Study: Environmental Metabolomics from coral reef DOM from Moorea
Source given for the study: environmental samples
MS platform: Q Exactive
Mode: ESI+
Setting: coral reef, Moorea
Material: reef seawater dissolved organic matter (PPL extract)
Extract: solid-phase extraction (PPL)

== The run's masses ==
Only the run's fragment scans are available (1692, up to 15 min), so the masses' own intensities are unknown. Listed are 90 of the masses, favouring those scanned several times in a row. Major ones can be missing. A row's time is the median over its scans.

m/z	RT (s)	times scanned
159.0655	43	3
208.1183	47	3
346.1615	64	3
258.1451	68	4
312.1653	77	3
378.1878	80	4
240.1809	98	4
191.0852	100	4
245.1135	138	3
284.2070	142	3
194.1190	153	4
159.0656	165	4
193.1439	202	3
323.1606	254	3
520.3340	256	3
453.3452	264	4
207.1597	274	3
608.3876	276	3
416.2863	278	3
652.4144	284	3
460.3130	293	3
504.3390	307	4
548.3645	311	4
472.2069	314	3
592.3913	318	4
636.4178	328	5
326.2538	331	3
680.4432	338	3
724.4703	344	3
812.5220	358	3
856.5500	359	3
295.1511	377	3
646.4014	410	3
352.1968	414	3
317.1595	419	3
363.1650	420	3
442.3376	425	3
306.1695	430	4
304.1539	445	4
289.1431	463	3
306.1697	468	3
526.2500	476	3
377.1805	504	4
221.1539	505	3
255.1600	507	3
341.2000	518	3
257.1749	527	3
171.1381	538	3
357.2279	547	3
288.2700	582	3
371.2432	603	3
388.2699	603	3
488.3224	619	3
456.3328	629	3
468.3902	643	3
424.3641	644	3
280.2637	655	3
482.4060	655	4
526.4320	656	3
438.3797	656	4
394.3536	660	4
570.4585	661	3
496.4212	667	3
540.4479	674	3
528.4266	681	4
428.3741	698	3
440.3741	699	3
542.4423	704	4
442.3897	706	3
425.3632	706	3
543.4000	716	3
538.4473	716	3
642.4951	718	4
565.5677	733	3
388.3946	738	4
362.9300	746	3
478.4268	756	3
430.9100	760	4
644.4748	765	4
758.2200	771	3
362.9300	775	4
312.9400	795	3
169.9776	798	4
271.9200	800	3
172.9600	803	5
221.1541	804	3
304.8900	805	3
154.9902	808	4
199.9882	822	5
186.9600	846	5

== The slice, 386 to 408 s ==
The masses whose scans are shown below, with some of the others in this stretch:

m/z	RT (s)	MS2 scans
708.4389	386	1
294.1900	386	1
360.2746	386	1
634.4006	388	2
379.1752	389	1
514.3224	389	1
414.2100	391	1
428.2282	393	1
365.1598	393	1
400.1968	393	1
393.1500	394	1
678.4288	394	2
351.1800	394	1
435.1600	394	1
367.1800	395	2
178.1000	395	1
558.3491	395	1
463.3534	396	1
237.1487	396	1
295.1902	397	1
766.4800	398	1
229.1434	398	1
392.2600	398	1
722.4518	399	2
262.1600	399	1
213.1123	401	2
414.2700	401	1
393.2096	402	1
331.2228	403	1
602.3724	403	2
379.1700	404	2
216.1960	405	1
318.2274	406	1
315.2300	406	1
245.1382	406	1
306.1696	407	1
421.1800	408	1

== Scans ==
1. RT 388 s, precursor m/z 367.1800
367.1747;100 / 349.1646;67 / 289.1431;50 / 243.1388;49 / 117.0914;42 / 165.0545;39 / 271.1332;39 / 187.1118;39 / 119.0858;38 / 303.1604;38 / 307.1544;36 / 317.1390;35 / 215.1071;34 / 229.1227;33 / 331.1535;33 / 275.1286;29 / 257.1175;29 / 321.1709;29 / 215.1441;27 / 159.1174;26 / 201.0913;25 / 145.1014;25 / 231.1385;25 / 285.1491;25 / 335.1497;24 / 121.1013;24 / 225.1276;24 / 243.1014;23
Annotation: Reads as calcium adduct ion (CaC18H31O5+). (p = 0.50)

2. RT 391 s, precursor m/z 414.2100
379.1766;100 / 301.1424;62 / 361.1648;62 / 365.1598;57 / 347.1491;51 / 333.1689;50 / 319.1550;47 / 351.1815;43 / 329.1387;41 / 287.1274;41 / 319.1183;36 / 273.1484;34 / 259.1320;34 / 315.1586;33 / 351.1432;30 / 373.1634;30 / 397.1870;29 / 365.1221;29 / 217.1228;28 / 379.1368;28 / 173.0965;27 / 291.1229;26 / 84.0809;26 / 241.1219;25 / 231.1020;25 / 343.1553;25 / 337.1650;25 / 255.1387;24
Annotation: Ion formula C20H32NO8+; adduct and structure open. (p = 1.00).
Peak assignments: 397.1870 C20H29O8+; 379.1766 C20H27O7+; 365.1598 C19H25O7+; 361.1648 C20H25O6+; 351.1815 C19H27O6+; 351.1432 C18H23O7+; 347.1491 C19H23O6+; 343.1553 C20H23O5+; 337.1650 C18H25O6+; 333.1689 C19H25O5+; 329.1387 C19H21O5+; 319.1550 C18H23O5+; 319.1183 C17H19O6+; 315.1586 C19H23O4+; 301.1424 C18H21O4+; 287.1274 C17H19O4+; 273.1484 C17H21O3+; 255.1387 C17H19O2+; 217.1228 C14H17O2+; 173.0965 C12H13O+

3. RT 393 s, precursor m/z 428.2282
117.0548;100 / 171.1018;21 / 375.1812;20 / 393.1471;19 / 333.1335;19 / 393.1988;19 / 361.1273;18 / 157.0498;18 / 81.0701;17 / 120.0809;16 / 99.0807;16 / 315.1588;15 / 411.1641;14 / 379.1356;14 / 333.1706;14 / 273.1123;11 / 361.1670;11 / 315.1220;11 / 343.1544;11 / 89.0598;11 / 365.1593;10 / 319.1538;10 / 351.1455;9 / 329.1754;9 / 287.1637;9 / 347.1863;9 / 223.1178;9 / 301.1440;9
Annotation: Ion C21H34NO8+, likely [M+NH4]+ of C21H30O8; structure open. A better scan would help confirm this. (p = 0.77).
Peak assignments: 375.1812 C21H27O6+; 365.1593 C19H25O7+; 361.1670 C20H25O6+; 351.1455 C18H23O7+; 347.1863 C20H27O5+; 343.1544 C20H23O5+; 333.1706 C19H25O5+; 333.1335 C18H21O6+; 329.1754 C20H25O4+; 319.1538 C18H23O5+; 315.1588 C19H23O4+; 315.1220 C18H19O5+; 301.1440 C18H21O4+; 287.1637 C18H23O3+; 223.1178 C9H19O6+; 171.1018 C9H15O3+; 157.0498 C7H9O4+; 117.0548 C5H9O3+; 99.0807 C6H11O+; 89.0598 C4H9O2+; 81.0701 C6H9+

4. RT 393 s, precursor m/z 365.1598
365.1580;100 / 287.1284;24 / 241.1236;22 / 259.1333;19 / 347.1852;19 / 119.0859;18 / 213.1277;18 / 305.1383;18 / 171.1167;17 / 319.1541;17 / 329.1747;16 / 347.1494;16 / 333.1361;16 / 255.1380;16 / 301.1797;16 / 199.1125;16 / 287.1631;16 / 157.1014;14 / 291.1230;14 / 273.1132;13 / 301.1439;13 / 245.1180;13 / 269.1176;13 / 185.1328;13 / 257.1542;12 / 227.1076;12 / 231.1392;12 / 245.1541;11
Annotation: Ion C19H25O7+, likely [M+H]+ of C19H24O7; structure open. (p = 0.84).
Peak assignments: 365.1580 C19H25O7+ (precursor); 347.1494 C19H23O6+; 333.1361 C18H21O6+; 319.1541 C18H23O5+; 305.1383 C17H21O5+; 301.1439 C18H21O4+; 291.1230 C16H19O5+; 287.1631 C18H23O3+; 287.1284 C17H19O4+; 273.1132 C16H17O4+; 269.1176 C17H17O3+; 259.1333 C16H19O3+; 257.1542 C17H21O2+; 255.1380 C17H19O2+; 245.1541 C16H21O2+; 245.1180 C15H17O3+; 241.1236 C16H17O2+; 231.1392 C15H19O2+; 227.1076 C15H15O2+; 213.1277 C15H17O+; 199.1125 C14H15O+; 185.1328 C14H17+; 171.1167 C13H15+; 157.1014 C12H13+; 119.0859 C9H11+

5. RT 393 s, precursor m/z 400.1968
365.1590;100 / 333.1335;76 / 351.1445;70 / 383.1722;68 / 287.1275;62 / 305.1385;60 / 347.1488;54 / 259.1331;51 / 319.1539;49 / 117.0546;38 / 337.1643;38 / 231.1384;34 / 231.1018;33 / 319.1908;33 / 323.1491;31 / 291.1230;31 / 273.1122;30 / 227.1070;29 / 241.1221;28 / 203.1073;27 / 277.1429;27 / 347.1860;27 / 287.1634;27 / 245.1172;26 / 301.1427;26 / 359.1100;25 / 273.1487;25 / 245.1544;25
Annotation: Ion C19H30NO8+, likely [M+NH4]+ of C19H26O8; structure open. (p = 0.97).
Peak assignments: 383.1722 C19H27O8+; 365.1590 C19H25O7+; 351.1445 C18H23O7+; 347.1488 C19H23O6+; 337.1643 C18H25O6+; 333.1335 C18H21O6+; 323.1491 C17H23O6+; 319.1539 C18H23O5+; 305.1385 C17H21O5+; 301.1427 C18H21O4+; 291.1230 C16H19O5+; 287.1634 C18H23O3+; 287.1275 C17H19O4+; 277.1429 C16H21O4+; 273.1487 C17H21O3+; 273.1122 C16H17O4+; 259.1331 C16H19O3+; 245.1544 C16H21O2+; 241.1221 C16H17O2+; 231.1384 C15H19O2+; 203.1073 C13H15O2+; 117.0546 C5H9O3+

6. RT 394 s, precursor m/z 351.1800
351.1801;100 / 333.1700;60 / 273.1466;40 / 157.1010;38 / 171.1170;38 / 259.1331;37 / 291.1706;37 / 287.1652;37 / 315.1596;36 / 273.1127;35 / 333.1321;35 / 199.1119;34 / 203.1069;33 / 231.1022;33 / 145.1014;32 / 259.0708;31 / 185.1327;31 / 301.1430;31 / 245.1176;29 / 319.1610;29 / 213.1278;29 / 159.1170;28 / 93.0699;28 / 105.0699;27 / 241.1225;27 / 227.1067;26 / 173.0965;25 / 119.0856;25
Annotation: Ion C19H27O6+, likely [M+H]+ of C19H26O6; structure open. (p = 0.89).
Peak assignments: 351.1801 C19H27O6+ (precursor); 333.1700 C19H25O5+; 315.1596 C19H23O4+; 301.1430 C18H21O4+; 287.1652 C18H23O3+; 273.1127 C16H17O4+; 259.1331 C16H19O3+; 245.1176 C15H17O3+; 241.1225 C16H17O2+; 231.1022 C14H15O3+; 213.1278 C15H17O+; 203.1069 C13H15O2+; 199.1119 C14H15O+; 185.1327 C14H17+; 173.0965 C12H13O+; 171.1170 C13H15+; 159.1170 C12H15+; 157.1010 C12H13+; 145.1014 C11H13+; 119.0856 C9H11+; 105.0699 C8H9+; 93.0699 C7H9+

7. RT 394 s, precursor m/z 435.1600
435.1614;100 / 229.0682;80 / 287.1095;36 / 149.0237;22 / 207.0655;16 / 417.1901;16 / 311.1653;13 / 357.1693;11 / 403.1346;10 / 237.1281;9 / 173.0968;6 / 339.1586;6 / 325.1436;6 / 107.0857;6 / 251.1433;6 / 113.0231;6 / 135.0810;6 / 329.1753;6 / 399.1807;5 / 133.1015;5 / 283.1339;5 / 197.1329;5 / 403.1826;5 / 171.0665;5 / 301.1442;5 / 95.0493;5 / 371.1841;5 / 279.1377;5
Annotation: Candidate ion formulas, none certain: C21H27N2O6S+, score 0.08. Mass differences fit CH4O to 403.1346. Low-mass fragments fit 135.0810 C9H11O+, 133.1015 C10H13+, 113.0231 C5H5O3+, 107.0857 C8H11+.

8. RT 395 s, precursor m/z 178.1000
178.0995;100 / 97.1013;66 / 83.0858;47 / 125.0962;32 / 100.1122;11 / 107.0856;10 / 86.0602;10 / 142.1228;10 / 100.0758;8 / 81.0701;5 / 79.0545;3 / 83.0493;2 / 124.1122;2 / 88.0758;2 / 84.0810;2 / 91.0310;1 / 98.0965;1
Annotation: Tentatively 8-chlorooctanamide, NC(=O)CCCCCCCCl (C8H16ClNO, [M+H]+). (p = 0.64).
Ranked candidates for C8H16ClNO [M+H]+: 8-chlorooctanamide, NC(=O)CCCCCCCCl 64%; other 36%
Peak assignments: 178.0995 C8H17ClNO+ (precursor); 142.1228 C8H16NO+; 100.1122 C6H14N+; 100.0758 C5H10NO+; 97.1013 C7H13+; 86.0602 C4H8NO+; 83.0858 C6H11+; 81.0701 C6H9+; 79.0545 C6H7+

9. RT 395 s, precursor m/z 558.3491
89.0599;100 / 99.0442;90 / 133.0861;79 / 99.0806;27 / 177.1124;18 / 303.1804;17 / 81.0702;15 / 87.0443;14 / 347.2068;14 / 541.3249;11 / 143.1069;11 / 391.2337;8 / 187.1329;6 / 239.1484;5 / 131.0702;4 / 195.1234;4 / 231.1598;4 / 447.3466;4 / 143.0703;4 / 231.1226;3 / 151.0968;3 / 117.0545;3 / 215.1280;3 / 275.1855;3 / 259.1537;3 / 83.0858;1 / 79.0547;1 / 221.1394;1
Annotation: Ion C25H52NO12+, likely [M+NH4]+ of C25H48O12; structure open. (p = 0.99).
Peak assignments: 541.3249 C25H49O12+; 303.1804 C15H27O6+; 239.1484 C10H23O6+; 195.1234 C8H19O5+; 187.1329 C10H19O3+; 177.1124 C8H17O4+; 143.1069 C8H15O2+; 133.0861 C6H13O3+; 131.0702 C6H11O3+; 99.0806 C6H11O+; 99.0442 C5H7O2+; 89.0599 C4H9O2+; 87.0443 C4H7O2+; 81.0702 C6H9+

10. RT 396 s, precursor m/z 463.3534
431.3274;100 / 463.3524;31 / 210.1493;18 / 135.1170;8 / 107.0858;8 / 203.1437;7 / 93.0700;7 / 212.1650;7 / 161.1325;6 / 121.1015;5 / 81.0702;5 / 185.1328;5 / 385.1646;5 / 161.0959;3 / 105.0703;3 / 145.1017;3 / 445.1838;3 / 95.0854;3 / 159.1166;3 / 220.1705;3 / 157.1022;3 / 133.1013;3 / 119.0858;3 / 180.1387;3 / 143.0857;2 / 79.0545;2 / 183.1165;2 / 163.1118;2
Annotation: Ion C27H47N2O4+, likely [M+H]+ of C27H46N2O4; structure open. (p = 0.89).
Peak assignments: 463.3524 C27H47N2O4+ (precursor); 431.3274 C26H43N2O3+; 212.1650 C12H22NO2+; 210.1493 C12H20NO2+; 203.1437 C14H19O+; 185.1328 C14H17+; 161.1325 C12H17+; 135.1170 C10H15+; 121.1015 C9H13+; 107.0858 C8H11+; 93.0700 C7H9+; 81.0702 C6H9+

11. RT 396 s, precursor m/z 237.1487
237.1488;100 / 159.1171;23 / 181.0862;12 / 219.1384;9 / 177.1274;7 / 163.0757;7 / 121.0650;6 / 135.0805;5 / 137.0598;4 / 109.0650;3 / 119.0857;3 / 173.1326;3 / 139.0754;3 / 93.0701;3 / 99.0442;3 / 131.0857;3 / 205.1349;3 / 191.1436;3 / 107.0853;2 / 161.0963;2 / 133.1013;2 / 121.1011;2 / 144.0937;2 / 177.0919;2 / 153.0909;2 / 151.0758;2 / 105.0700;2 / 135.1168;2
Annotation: Ion C14H21O3+, likely [M+H]+ of C14H20O3; structure open. (p = 0.90).
Peak assignments: 237.1488 C14H21O3+ (precursor); 219.1384 C14H19O2+; 191.1436 C13H19O+; 181.0862 C10H13O3+; 177.1274 C12H17O+; 177.0919 C11H13O2+; 173.1326 C13H17+; 163.0757 C10H11O2+; 161.0963 C11H13O+; 159.1171 C12H15+; 153.0909 C9H13O2+; 151.0758 C9H11O2+; 139.0754 C8H11O2+; 137.0598 C8H9O2+; 135.1168 C10H15+; 135.0805 C9H11O+; 133.1013 C10H13+; 131.0857 C10H11+; 121.1011 C9H13+; 121.0650 C8H9O+; 119.0857 C9H11+; 109.0650 C7H9O+; 107.0853 C8H11+; 105.0700 C8H9+; 99.0442 C5H7O2+; 93.0701 C7H9+

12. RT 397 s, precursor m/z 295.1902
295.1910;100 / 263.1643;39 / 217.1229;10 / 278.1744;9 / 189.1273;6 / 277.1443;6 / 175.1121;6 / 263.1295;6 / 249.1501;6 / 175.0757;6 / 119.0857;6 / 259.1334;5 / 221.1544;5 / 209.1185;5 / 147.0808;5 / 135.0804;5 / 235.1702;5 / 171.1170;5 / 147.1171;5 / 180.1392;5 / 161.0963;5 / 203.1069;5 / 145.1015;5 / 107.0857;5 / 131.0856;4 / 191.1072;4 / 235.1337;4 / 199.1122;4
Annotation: Ion formula C17H27O4+; adduct and structure open. (p = 0.98).
Peak assignments: 295.1910 C17H27O4+ (precursor); 263.1643 C16H23O3+; 249.1501 C15H21O3+; 235.1702 C15H23O2+; 235.1337 C14H19O3+; 221.1544 C14H21O2+; 217.1229 C14H17O2+; 209.1185 C12H17O3+; 199.1122 C14H15O+; 191.1072 C12H15O2+; 189.1273 C13H17O+; 175.1121 C12H15O+; 161.0963 C11H13O+; 147.1171 C11H15+; 147.0808 C10H11O+; 145.1015 C11H13+; 135.0804 C9H11O+; 131.0856 C10H11+; 119.0857 C9H11+; 107.0857 C8H11+

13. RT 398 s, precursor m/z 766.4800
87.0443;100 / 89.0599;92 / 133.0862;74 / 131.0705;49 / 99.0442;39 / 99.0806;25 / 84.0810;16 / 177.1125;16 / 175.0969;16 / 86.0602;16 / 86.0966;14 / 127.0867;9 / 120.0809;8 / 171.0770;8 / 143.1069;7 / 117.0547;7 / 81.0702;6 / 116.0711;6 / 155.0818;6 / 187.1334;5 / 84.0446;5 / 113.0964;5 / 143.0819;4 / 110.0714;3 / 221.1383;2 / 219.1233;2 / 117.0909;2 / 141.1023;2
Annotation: Ion C34H72NO17+, likely [M+NH4]+ of C34H68O17; structure open. (p = 0.88).
Peak assignments: 187.1334 C10H19O3+; 177.1125 C8H17O4+; 175.0969 C8H15O4+; 143.1069 C8H15O2+; 133.0862 C6H13O3+; 131.0705 C6H11O3+; 117.0547 C5H9O3+; 113.0964 C7H13O+; 99.0806 C6H11O+; 99.0442 C5H7O2+; 89.0599 C4H9O2+; 87.0443 C4H7O2+; 81.0702 C6H9+

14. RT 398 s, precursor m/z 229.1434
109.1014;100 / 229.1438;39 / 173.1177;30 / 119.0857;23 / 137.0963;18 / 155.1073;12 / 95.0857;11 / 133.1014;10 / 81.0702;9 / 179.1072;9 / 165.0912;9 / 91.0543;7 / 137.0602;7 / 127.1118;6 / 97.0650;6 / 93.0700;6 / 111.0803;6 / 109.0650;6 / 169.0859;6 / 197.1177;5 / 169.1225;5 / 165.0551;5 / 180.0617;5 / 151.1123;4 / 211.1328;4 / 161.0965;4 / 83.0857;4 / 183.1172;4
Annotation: Ion C12H21O4+, likely [M+H]+ of C12H20O4; structure open. (p = 0.88).
Peak assignments: 229.1438 C12H21O4+ (precursor); 211.1328 C12H19O3+; 197.1177 C11H17O3+; 179.1072 C11H15O2+; 173.1177 C9H17O3+; 169.1225 C10H17O2+; 169.0859 C9H13O3+; 165.0912 C10H13O2+; 161.0965 C11H13O+; 155.1073 C9H15O2+; 151.1123 C10H15O+; 137.0963 C9H13O+; 133.1014 C10H13+; 127.1118 C8H15O+; 119.0857 C9H11+; 111.0803 C7H11O+; 109.1014 C8H13+; 109.0650 C7H9O+; 97.0650 C6H9O+; 95.0857 C7H11+; 93.0700 C7H9+; 91.0543 C7H7+; 83.0857 C6H11+; 81.0702 C6H9+

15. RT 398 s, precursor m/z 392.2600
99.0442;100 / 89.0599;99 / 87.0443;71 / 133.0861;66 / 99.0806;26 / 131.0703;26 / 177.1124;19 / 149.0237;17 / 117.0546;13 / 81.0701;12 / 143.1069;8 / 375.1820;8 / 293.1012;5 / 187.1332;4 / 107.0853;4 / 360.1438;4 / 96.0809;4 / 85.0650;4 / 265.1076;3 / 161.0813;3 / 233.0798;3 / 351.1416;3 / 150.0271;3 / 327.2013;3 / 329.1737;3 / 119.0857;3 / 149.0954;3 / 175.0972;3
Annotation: Low-mass fragments fit 117.0546 C5H9O3+, 89.0599 C4H9O2+, 87.0443 C4H7O2+, 81.0701 C6H9+. Possible markers: 89.0599 (polyethylene glycol unit).

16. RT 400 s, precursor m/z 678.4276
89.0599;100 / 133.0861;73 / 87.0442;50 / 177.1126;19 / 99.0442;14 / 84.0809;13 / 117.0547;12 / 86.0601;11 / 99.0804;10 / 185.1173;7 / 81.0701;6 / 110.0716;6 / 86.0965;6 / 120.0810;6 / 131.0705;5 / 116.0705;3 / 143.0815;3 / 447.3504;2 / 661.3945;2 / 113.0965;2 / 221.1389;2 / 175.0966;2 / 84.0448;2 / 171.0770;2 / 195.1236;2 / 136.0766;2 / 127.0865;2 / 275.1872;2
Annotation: Ion C30H64NO15+, likely [M+NH4]+ of C30H60O15; structure open. (p = 0.95).
Peak assignments: 185.1173 C10H17O3+; 177.1126 C8H17O4+; 133.0861 C6H13O3+; 131.0705 C6H11O3+; 117.0547 C5H9O3+; 99.0804 C6H11O+; 99.0442 C5H7O2+; 89.0599 C4H9O2+; 87.0442 C4H7O2+; 81.0701 C6H9+

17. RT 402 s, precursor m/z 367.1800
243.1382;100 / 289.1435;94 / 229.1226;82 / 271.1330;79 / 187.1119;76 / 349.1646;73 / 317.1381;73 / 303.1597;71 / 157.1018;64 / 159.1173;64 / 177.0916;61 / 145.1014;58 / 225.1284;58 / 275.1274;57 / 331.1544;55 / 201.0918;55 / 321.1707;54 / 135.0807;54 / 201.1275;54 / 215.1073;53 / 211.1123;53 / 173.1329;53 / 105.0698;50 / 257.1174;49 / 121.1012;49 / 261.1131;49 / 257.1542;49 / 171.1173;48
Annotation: Reads as calcium adduct ion (CaC18H31O5+). (p = 0.52)

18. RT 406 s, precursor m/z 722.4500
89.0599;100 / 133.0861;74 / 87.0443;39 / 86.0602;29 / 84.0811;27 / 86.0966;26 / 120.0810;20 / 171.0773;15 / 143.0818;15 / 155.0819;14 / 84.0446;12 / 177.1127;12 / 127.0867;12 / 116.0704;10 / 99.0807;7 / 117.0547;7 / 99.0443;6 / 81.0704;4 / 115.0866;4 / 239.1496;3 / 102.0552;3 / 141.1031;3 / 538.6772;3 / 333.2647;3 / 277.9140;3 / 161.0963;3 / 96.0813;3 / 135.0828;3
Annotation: Low-mass fragments fit 120.0810 C8H10N+, 117.0547 C5H9O3+, 116.0704 C5H10NO2+, 89.0599 C4H9O2+, 87.0443 C4H7O2+, 86.0966 C5H12N+, 86.0602 C4H8NO+, 84.0811 C5H10N+, 84.0446 C4H6NO+. Possible markers: 120.0810 (phenylalanine immonium), 89.0599 (polyethylene glycol unit), 86.0966 (leucine or isoleucine immonium).

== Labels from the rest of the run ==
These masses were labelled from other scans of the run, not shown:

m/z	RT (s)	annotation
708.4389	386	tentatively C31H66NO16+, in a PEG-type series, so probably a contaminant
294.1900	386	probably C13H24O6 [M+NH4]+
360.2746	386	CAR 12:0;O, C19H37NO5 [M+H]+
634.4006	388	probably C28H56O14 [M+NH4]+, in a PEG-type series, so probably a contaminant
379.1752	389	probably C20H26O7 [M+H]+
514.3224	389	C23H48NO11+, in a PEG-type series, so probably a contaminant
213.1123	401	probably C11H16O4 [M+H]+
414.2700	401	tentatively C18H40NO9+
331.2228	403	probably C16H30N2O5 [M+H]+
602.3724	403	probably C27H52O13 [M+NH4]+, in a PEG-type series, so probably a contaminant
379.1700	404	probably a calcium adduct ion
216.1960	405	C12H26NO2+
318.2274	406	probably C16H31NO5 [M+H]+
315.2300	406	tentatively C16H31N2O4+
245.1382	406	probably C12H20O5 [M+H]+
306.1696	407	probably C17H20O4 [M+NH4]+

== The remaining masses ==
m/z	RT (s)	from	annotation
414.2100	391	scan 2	C20H32NO8+
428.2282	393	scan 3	probably C21H30O8 [M+NH4]+
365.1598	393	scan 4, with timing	probably [M+H-H2O]+ of the molecule that gives 400.1968 (C19H26O8)
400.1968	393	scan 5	probably C19H26O8 [M+NH4]+
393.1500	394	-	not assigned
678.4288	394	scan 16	probably C30H60O15 [M+NH4]+, in a PEG-type series, so probably a contaminant
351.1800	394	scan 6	probably C19H26O6 [M+H]+
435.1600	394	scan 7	not assigned
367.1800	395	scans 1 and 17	probably a calcium adduct ion
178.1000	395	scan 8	tentatively 8-chlorooctanamide, C8H16ClNO [M+H]+
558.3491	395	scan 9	probably C25H48O12 [M+NH4]+, in a PEG-type series, so probably a contaminant
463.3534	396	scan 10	probably C27H46N2O4 [M+H]+
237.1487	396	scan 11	probably C14H20O3 [M+H]+
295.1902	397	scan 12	C17H27O4+
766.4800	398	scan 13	probably C34H68O17 [M+NH4]+, in a PEG-type series, so probably a contaminant
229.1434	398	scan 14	probably C12H20O4 [M+H]+
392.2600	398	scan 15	not assigned
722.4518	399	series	probably a PEG-type polymer or detergent, in a series 44.026 Da apart in neutral mass
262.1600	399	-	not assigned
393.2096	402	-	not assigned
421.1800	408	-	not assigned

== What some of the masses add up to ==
- At 393 s, 2 masses probably come from one molecule, C19H26O8: 400.1968 [M+NH4]+ and 365.1598 [M+H-H2O]+.